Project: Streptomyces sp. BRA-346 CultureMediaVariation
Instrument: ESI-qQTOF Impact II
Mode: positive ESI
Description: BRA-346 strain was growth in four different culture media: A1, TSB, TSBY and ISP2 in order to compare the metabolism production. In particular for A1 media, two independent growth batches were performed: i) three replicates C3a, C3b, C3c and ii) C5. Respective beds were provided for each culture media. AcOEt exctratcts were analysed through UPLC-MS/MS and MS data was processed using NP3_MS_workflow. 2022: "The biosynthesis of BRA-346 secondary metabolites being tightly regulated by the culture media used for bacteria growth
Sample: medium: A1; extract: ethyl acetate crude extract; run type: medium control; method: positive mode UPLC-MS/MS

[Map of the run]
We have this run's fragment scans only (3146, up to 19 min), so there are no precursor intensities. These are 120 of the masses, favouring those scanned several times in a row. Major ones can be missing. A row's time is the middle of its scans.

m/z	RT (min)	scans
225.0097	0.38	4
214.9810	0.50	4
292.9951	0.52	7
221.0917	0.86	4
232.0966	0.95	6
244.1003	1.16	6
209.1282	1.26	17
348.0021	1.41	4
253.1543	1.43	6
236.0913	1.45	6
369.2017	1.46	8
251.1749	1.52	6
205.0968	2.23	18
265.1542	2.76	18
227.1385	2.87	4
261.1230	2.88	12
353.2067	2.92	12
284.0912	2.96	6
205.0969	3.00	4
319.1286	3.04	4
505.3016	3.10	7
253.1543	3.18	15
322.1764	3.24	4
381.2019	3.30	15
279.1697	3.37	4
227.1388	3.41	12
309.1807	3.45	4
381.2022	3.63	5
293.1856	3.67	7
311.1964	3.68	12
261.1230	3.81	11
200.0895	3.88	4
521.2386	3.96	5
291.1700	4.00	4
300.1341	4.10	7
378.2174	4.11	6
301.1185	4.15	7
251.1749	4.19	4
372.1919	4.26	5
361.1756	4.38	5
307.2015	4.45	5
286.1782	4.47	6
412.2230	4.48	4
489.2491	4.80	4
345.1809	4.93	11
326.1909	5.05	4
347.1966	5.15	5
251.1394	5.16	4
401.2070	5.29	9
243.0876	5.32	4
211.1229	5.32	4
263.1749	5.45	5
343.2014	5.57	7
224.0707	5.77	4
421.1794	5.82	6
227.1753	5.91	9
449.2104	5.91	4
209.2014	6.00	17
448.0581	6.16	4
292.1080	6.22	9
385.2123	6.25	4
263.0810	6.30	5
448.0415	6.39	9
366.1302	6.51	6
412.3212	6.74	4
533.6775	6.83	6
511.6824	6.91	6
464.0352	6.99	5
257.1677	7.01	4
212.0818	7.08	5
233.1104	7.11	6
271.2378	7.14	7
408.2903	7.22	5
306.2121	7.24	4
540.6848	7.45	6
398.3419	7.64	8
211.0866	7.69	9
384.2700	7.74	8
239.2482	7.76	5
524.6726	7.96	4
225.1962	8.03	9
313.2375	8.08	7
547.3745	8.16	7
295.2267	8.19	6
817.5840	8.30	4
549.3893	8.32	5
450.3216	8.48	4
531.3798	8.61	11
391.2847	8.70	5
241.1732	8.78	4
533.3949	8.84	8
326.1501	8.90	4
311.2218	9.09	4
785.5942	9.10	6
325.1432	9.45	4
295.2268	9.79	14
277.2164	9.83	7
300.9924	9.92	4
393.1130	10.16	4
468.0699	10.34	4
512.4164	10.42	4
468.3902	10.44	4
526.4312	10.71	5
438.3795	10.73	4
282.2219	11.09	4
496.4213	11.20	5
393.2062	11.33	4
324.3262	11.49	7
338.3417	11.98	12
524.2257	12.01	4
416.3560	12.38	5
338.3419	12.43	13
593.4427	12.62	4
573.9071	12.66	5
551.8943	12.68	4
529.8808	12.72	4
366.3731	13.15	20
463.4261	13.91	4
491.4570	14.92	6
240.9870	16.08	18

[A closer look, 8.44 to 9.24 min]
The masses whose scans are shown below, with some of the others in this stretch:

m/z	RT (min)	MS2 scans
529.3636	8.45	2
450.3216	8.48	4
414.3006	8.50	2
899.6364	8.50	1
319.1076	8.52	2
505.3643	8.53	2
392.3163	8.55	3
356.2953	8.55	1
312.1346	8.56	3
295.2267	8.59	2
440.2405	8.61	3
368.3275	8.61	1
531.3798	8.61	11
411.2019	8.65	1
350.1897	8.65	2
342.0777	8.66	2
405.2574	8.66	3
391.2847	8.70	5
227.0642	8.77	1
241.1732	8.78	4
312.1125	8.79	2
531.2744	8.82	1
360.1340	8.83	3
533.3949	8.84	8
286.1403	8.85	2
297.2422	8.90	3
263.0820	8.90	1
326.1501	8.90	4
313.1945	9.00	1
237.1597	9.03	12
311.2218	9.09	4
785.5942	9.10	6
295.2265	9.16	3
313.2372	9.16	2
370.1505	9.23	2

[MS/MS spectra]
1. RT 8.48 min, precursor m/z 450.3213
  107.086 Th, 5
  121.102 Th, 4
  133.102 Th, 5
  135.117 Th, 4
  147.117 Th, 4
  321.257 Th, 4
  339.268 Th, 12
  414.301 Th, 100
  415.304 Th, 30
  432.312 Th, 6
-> The ion is C26H44NO5+. Confidence 1.00. Class: Steroids and steroid derivatives.

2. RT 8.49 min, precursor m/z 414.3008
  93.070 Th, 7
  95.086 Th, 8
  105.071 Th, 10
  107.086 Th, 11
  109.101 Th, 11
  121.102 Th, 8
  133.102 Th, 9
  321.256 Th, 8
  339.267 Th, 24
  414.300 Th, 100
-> The ion is C26H40NO3+. Confidence 1.00. Class: Steroids and steroid derivatives. Possibly formed in the source.

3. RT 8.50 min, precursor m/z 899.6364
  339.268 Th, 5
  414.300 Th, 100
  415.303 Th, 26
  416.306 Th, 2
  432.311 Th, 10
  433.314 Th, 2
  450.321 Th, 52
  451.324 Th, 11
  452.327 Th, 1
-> Putatively Glycoursodeoxycholic acid (C26H43NO5, [2M+H]+): C(NC(=O)CCC(C)C1CCC2C3C(O)CC4CC(O)CCC4(C)C3CCC12C)C(=O)O Could also be glycodeoxycholic acid (CC(CCC(=O)NCC(=O)O)C1CCC2C3CCC4CC(O)CCC4(C)C3CC(O)C12C). Compound class: Steroids and steroid derivatives.

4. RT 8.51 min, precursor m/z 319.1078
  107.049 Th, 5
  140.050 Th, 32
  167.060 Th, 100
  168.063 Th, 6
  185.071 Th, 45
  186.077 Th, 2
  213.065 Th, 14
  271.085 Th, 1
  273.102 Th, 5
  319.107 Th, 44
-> Likely formula C19H14N2O3 ([M+H]+, ion C19H15N2O3+). Confidence 0.97.

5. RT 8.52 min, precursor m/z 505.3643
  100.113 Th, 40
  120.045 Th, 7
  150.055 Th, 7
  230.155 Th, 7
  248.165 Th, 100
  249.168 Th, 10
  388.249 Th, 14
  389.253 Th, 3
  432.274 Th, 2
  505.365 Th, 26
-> Low-mass fragments fit 100.113 C6H14N+. Tentative formulas, best first: C29H49N2O5+ 0.66.

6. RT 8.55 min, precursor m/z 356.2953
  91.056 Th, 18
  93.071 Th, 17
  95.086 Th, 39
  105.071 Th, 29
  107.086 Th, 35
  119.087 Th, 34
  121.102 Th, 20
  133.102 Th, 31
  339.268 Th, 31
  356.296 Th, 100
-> Likely formula C24H41NO3 ([M+H-2H2O]+, ion C24H38NO+). Confidence 0.79. Class: Steroids and steroid derivatives.
Structure candidates, most likely first:
  CC(CCC(N)=O)C1CCC2C3CC(O)C4CC(O)CCC4(C)C3CCC12C as [M+H-2H2O]+ (in silico) 0.08
  CC(CCC(N)=O)C1CCC2C3C(O)CC4CC(O)CCC4(C)C3CCC12C as [M+H-2H2O]+ 0.04
  CC(CCC(N)=O)C1CCC2C3CC=C4CC(O)CCC4(C)C3CCC12C as [M+H-H2O]+ 0.03
  none of these 0.85

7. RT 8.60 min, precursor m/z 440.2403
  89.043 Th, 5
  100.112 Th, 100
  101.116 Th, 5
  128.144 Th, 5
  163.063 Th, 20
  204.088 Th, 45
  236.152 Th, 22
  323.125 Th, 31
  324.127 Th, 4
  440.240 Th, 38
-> Low-mass fragments fit 128.144 C8H18N+, 100.112 C6H14N+.

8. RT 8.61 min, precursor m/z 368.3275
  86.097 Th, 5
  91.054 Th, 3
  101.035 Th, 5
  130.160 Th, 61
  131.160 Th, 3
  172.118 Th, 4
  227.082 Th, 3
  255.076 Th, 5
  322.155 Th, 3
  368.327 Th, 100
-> Low-mass fragments fit 130.160 C8H20N+, 101.035 C3H5N2O2+, 86.097 C5H12N+. Tentative formulas, best first: C21H42N3O2+ 0.29.

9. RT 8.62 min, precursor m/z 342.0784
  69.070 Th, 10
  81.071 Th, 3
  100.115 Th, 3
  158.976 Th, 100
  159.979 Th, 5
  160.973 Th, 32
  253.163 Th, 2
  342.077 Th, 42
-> [M+H]+ of C15H17Cl2N3O2, probably Propiconazole, CCCC1COC(Cn2cncn2)(c2ccc(Cl)cc2Cl)O1. Confidence 0.89. Class: Benzene and substituted derivatives.
Structure candidates for C15H17Cl2N3O2 [M+H]+, most likely first:
  Propiconazole, CCCC1COC(Cn2cncn2)(c2ccc(Cl)cc2Cl)O1 0.89
  none of these 0.11

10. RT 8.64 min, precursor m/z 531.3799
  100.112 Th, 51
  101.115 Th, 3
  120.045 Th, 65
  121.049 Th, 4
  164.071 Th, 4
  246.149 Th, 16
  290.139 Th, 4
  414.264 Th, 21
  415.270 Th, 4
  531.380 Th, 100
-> Likely formula C31H50N2O5 ([M+H]+, ion C31H51N2O5+). Confidence 0.82. Class: Benzene and substituted derivatives.

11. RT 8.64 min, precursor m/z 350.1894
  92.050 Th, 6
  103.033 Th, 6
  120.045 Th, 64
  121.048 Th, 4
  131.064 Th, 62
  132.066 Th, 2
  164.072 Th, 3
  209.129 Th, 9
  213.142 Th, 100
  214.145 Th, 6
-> Tentative formulas, best first: C18H28N3O2S+ 0.61. If right, neutral C18H27N3O2S, [M+H]+. Under C18H28N3O2S+: assigned ions: 213.142 C11H21N2S+, 120.045 C7H6NO+.

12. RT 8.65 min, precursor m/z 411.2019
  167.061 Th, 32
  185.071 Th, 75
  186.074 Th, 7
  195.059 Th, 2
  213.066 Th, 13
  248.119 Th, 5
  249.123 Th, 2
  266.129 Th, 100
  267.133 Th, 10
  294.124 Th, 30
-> Peaks explained: 294.124 C17H16N3O2+, 266.129 C16H16N3O+, 185.071 C11H9N2O+, 167.061 C11H7N2+. Likely CC(C)C(NC(=O)C(NC(=O)c1cc2c(cn1)[nH]c1ccccc12)C(C)C)C(=O)O or a close isomer (C22H26N4O4, [M+H]+). Confidence 0.74. Class: Carboxylic acids and derivatives.

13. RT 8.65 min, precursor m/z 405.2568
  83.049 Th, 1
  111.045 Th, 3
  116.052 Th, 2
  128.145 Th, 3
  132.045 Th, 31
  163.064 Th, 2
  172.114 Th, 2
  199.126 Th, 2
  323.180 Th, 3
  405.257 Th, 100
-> Ion formula probably C23H37N2O2S+. Confidence 0.59.

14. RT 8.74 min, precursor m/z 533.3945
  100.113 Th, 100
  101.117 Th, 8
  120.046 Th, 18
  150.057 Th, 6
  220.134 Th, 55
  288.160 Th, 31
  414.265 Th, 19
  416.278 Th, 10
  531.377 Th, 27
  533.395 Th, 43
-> Likely formula C31H52N2O5 ([M+H]+, ion C31H53N2O5+). This scan alone may not settle the call. Confidence 0.83.

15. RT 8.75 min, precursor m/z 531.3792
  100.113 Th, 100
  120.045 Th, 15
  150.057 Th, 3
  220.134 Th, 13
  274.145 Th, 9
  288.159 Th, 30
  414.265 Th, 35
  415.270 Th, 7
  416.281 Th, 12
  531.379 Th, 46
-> Likely formula C31H50N2O5 ([M+H]+, ion C31H51N2O5+). Confidence 0.75. Class: Benzene and substituted derivatives. This scan alone may not settle the call.

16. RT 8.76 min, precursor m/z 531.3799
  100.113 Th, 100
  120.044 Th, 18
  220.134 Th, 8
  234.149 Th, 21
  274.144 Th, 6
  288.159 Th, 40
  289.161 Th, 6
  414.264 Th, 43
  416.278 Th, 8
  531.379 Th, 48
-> Likely formula C31H50N2O5 ([M+H]+, ion C31H51N2O5+). Confidence 0.72. Class: Benzene and substituted derivatives. This scan alone may not settle the call.

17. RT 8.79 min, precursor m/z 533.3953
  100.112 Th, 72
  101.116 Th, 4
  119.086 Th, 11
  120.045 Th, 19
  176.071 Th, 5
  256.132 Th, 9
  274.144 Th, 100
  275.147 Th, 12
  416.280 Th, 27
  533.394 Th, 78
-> Likely formula C31H52N2O5 ([M+H]+, ion C31H53N2O5+). This scan alone may not settle the call. Confidence 0.86.

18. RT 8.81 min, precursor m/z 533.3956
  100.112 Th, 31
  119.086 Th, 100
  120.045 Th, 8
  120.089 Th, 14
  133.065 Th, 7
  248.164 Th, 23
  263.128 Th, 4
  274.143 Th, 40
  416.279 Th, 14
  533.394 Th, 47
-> Likely formula C31H52N2O5 ([M+H]+, ion C31H53N2O5+). This scan alone may not settle the call. Confidence 0.89.

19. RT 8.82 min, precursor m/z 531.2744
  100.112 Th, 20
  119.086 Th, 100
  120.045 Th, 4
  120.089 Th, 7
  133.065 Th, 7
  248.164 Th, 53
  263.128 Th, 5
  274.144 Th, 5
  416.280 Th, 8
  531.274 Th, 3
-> Low-mass fragments fit 119.086 C9H11+, 100.112 C6H14N+.

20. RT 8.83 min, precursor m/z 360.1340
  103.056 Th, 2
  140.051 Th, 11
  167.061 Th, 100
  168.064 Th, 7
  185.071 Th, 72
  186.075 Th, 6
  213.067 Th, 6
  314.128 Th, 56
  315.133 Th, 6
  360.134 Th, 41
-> Fragment formulas: 213.067 C12H9N2O2+, 185.071 C11H9N2O+, 167.061 C11H7N2+, 140.051 C10H6N+. [M+H]+ of C21H17N3O3, probably O=C(NC(Cc1ccccc1)C(=O)O)c1nccc2c1[nH]c1ccccc12. Confidence 0.73. Class: Carboxylic acids and derivatives.
Structure candidates for C21H17N3O3 [M+H]+, most likely first:
  O=C(NC(Cc1ccccc1)C(=O)O)c1nccc2c1[nH]c1ccccc12 0.73
  O=C(NC(Cc1ccccc1)C(=O)O)c1cc2c(cn1)[nH]c1ccccc12 0.06
  none of these 0.21

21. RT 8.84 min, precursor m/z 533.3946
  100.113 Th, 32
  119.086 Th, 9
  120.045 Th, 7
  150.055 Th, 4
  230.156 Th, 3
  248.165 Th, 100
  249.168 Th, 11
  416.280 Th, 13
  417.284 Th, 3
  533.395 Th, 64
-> Likely formula C31H52N2O5 ([M+H]+, ion C31H53N2O5+). This scan alone may not settle the call. Confidence 0.89.

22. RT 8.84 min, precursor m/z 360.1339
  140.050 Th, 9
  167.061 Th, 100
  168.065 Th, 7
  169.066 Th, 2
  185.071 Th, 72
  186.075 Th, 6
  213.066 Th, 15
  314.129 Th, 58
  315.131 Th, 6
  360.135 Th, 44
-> Mass differences fit CH2O2 to 314.129. [M+H]+ of C21H17N3O3, probably O=C(NC(Cc1ccccc1)C(=O)O)c1nccc2c1[nH]c1ccccc12. Confidence 0.73. Class: Carboxylic acids and derivatives.
Structure candidates for C21H17N3O3 [M+H]+, most likely first:
  O=C(NC(Cc1ccccc1)C(=O)O)c1nccc2c1[nH]c1ccccc12 0.73
  O=C(NC(Cc1ccccc1)C(=O)O)c1cc2c(cn1)[nH]c1ccccc12 0.06
  none of these 0.21

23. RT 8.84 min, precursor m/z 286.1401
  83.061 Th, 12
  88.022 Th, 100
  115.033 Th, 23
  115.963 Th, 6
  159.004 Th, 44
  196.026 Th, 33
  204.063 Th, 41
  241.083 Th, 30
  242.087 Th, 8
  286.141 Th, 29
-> Mass differences fit C2H7N to 241.083. Likely formula C13H23N3S2 ([M+H]+, ion C13H24N3S2+). Confidence 0.90.
Structure candidates for C13H23N3S2 [M+H]+, most likely first:
  CN(C)C(=S)C(=NC1CCCCC1)C(=S)N(C)C (in silico) 0.19
  none of these 0.81

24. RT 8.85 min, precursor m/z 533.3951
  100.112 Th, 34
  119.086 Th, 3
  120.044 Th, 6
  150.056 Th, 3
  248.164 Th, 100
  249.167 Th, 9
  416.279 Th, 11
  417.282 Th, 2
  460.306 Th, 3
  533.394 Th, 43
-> Likely formula C31H52N2O5 ([M+H]+, ion C31H53N2O5+). This scan alone may not settle the call. Confidence 0.89.

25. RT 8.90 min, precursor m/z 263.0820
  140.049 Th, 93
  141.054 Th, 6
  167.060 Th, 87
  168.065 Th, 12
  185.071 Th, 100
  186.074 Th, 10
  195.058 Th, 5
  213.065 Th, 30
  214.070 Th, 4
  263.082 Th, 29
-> Assigned ions: 167.060 C11H7N2+, 140.049 C10H6N+. The ion is C16H11N2O2+. Confidence 1.00.

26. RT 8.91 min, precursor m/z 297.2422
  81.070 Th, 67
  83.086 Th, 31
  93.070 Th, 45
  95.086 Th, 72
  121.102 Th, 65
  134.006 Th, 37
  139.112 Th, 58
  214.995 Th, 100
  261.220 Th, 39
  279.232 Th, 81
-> Mass differences fit H2O to 279.232. Peaks explained: 279.232 C18H31O2+, 139.112 C9H15O+, 121.102 C9H13+, 95.086 C7H11+, 93.070 C7H9+, 81.070 C6H9+. The ion is C18H33O3+. Confidence 1.00.

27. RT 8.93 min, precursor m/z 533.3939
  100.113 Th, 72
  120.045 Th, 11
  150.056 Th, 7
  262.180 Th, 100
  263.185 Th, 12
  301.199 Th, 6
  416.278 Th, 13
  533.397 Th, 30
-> Likely formula C31H52N2O5 ([M+H]+, ion C31H53N2O5+). This scan alone may not settle the call. Confidence 0.89.

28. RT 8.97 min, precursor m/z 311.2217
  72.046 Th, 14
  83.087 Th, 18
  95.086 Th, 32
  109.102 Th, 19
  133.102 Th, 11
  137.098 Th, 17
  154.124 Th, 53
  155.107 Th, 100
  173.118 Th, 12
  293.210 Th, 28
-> Ion formula probably C18H31O4+. The call may need more than this one scan. Confidence 0.79.

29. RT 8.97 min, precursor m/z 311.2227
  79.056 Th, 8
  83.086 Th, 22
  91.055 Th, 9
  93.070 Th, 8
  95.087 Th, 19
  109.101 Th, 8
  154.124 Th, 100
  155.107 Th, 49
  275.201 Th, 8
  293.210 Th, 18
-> Low-mass fragments fit 109.101 C8H13+, 95.087 C7H11+, 93.070 C7H9+, 91.055 C7H7+, 83.086 C6H11+.

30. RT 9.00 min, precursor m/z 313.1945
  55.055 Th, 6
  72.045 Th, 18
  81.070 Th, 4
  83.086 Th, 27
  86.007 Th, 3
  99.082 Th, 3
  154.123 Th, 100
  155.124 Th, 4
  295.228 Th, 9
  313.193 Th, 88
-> Low-mass fragments fit 83.086 C6H11+, 72.045 C3H6NO+, 55.055 C4H7+. Tentative formulas, best first: C16H29N2O2S+ 0.26.

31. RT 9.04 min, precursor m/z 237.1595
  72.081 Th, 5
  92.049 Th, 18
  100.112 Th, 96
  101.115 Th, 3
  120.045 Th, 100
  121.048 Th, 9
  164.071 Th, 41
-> Fragment formulas: 120.045 C7H6NO+, 100.112 C6H14N+. [M+H]+ of Procaine (C13H20N2O2); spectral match. c1cc(N)ccc1C(=O)OCCN(CC)CC. Class: Benzene and substituted derivatives.

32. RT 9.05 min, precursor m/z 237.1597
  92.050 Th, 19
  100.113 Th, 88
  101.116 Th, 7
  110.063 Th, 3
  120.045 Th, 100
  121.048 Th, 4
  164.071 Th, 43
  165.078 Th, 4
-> Putatively Procaine (C13H20N2O2, [M+H]+): CCN(CC)CCOC(=O)c1ccc(N)cc1. Belongs to Benzenoids / Benzene and substituted derivatives.

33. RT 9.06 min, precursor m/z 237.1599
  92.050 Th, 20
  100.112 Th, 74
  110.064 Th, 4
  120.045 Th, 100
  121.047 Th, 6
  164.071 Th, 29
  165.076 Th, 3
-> C13H20N2O2, seen as [M+H]+. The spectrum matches Procaine, CCN(CC)CCOC(=O)c1ccc(N)cc1 (MSI level 2). Class: Benzenoids / Benzene and substituted derivatives.

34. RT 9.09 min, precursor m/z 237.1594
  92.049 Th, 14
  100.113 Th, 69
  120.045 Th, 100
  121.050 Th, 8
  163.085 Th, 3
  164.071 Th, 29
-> Peaks explained: 120.045 C7H6NO+, 100.113 C6H14N+. [M+H]+ of Procaine (C13H20N2O2); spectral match. CCN(CC)CCOC(=O)c1ccc(N)cc1. (Benzenoids / Benzene and substituted derivatives)

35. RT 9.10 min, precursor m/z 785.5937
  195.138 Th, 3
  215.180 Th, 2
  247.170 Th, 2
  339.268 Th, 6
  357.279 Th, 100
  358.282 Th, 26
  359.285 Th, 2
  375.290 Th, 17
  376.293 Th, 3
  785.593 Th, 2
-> The ion is C48H81O8+. Confidence 1.00. Class: Steroids and steroid derivatives.

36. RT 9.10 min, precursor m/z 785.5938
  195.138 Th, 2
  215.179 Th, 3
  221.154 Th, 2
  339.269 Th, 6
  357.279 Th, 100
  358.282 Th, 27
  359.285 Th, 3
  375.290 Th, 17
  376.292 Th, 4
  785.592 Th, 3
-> Assigned product ions: 375.290 C24H39O3+, 357.279 C24H37O2+. The ion is C48H81O8+. Confidence 1.00. Class: Steroids and steroid derivatives.

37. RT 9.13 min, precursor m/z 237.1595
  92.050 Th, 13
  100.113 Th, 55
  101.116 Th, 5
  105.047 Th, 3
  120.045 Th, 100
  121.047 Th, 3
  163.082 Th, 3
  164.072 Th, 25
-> [M+H]+, C13H20N2O2, c1cc(C(=O)OCCN(CC)CC)ccc1N, Procaine [level 2]. (Benzenoids / Benzene and substituted derivatives)

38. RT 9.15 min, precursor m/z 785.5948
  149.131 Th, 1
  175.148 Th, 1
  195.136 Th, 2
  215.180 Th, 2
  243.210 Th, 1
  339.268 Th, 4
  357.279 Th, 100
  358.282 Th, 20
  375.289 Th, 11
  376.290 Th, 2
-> The ion is C48H81O8+. Confidence 1.00. Class: Steroids and steroid derivatives.

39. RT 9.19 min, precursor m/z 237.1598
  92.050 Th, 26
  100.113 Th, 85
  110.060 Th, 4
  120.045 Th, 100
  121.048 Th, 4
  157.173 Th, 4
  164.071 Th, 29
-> Peaks explained: 164.071 C9H10NO2+, 120.045 C7H6NO+, 100.113 C6H14N+, 92.050 C6H6N+. Level 2: Procaine | C13H20N2O2 | [M+H]+ | c1cc(C(=O)OCCN(CC)CC)ccc1N. (Benzene and substituted derivatives)

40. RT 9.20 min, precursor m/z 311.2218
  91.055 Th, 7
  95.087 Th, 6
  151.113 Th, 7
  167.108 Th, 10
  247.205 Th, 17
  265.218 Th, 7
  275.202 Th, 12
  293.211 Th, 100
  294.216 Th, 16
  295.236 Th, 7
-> Peaks explained: 293.211 C18H29O3+, 275.202 C18H27O2+, 265.218 C17H29O2+, 167.108 C10H15O2+, 95.087 C7H11+, 91.055 C7H7+. Likely formula C18H30O4 ([M+H]+, ion C18H31O4+). Confidence 0.71.

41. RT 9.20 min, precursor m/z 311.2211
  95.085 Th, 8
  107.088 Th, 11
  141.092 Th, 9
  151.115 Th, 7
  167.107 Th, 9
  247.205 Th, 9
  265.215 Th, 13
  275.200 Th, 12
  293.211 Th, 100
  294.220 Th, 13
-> Assigned ions: 293.211 C18H29O3+, 275.200 C18H27O2+, 167.107 C10H15O2+, 141.092 C8H13O2+. Likely formula C18H30O4 ([M+H]+, ion C18H31O4+). Confidence 0.79.

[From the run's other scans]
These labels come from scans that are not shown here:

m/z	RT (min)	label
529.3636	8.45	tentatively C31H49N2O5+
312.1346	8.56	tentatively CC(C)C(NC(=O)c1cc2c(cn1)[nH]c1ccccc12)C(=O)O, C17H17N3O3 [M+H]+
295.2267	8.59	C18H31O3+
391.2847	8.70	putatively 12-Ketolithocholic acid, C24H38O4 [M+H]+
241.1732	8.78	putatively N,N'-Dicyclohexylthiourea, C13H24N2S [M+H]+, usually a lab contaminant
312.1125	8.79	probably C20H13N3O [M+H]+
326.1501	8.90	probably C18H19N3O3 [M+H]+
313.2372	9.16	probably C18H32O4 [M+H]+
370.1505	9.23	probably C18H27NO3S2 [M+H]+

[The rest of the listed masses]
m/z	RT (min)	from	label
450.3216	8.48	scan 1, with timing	probably [M+H]+ of the molecule that gives 899.6364 (putatively Glycoursodeoxycholic acid or an isomer)
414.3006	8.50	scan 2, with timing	probably [M+H-2H2O]+ of the molecule that gives 899.6364 (putatively Glycoursodeoxycholic acid or an isomer)
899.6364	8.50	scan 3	putatively Glycoursodeoxycholic acid or an isomer, C26H43NO5 [2M+H]+
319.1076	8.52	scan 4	probably C19H14N2O3 [M+H]+
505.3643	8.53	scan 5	unknown
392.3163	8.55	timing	probably [M+H]+ of the molecule that gives 356.2953 (C24H41NO3)
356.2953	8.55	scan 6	probably C24H41NO3 [M+H-2H2O]+
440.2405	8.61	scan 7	unknown
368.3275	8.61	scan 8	unknown
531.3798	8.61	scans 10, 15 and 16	probably C31H50N2O5 [M+H]+
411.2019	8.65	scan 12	likely CC(C)C(NC(=O)C(NC(=O)c1cc2c(cn1)[nH]c1ccccc12)C(C)C)C(=O)O or an isomer, C22H26N4O4 [M+H]+
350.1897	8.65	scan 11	unknown
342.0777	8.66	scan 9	likely Propiconazole, C15H17Cl2N3O2 [M+H]+
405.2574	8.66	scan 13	tentatively C23H37N2O2S+
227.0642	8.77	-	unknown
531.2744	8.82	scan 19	unknown
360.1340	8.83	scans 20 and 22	likely O=C(NC(Cc1ccccc1)C(=O)O)c1nccc2c1[nH]c1ccccc12, C21H17N3O3 [M+H]+
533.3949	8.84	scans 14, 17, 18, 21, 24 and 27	probably C31H52N2O5 [M+H]+
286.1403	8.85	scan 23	probably C13H23N3S2 [M+H]+
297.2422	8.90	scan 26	C18H33O3+
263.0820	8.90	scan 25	C16H11N2O2+
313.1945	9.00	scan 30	unknown
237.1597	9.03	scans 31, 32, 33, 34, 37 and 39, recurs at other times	putatively Procaine, C13H20N2O2 [M+H]+ (perhaps background, or a peak's tail)
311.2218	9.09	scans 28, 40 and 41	probably C18H30O4 [M+H]+
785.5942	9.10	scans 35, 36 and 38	C48H81O8+
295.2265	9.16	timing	probably [M+H-H2O]+ of the molecule that gives 313.2372 (C18H32O4)

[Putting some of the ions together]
- At 8.50 min, 3 masses probably come from one molecule, putatively Glycoursodeoxycholic acid or an isomer (C26H43NO5): 899.6364 [2M+H]+, 450.3216 [M+H]+ and 414.3006 [M+H-2H2O]+.
- At 8.55 min, 2 masses probably come from one molecule, C24H41NO3: 356.2953 [M+H-2H2O]+ and 392.3163 [M+H]+.
- At 9.16 min, 2 masses probably come from one molecule, C18H32O4: 313.2372 [M+H]+ and 295.2265 [M+H-H2O]+.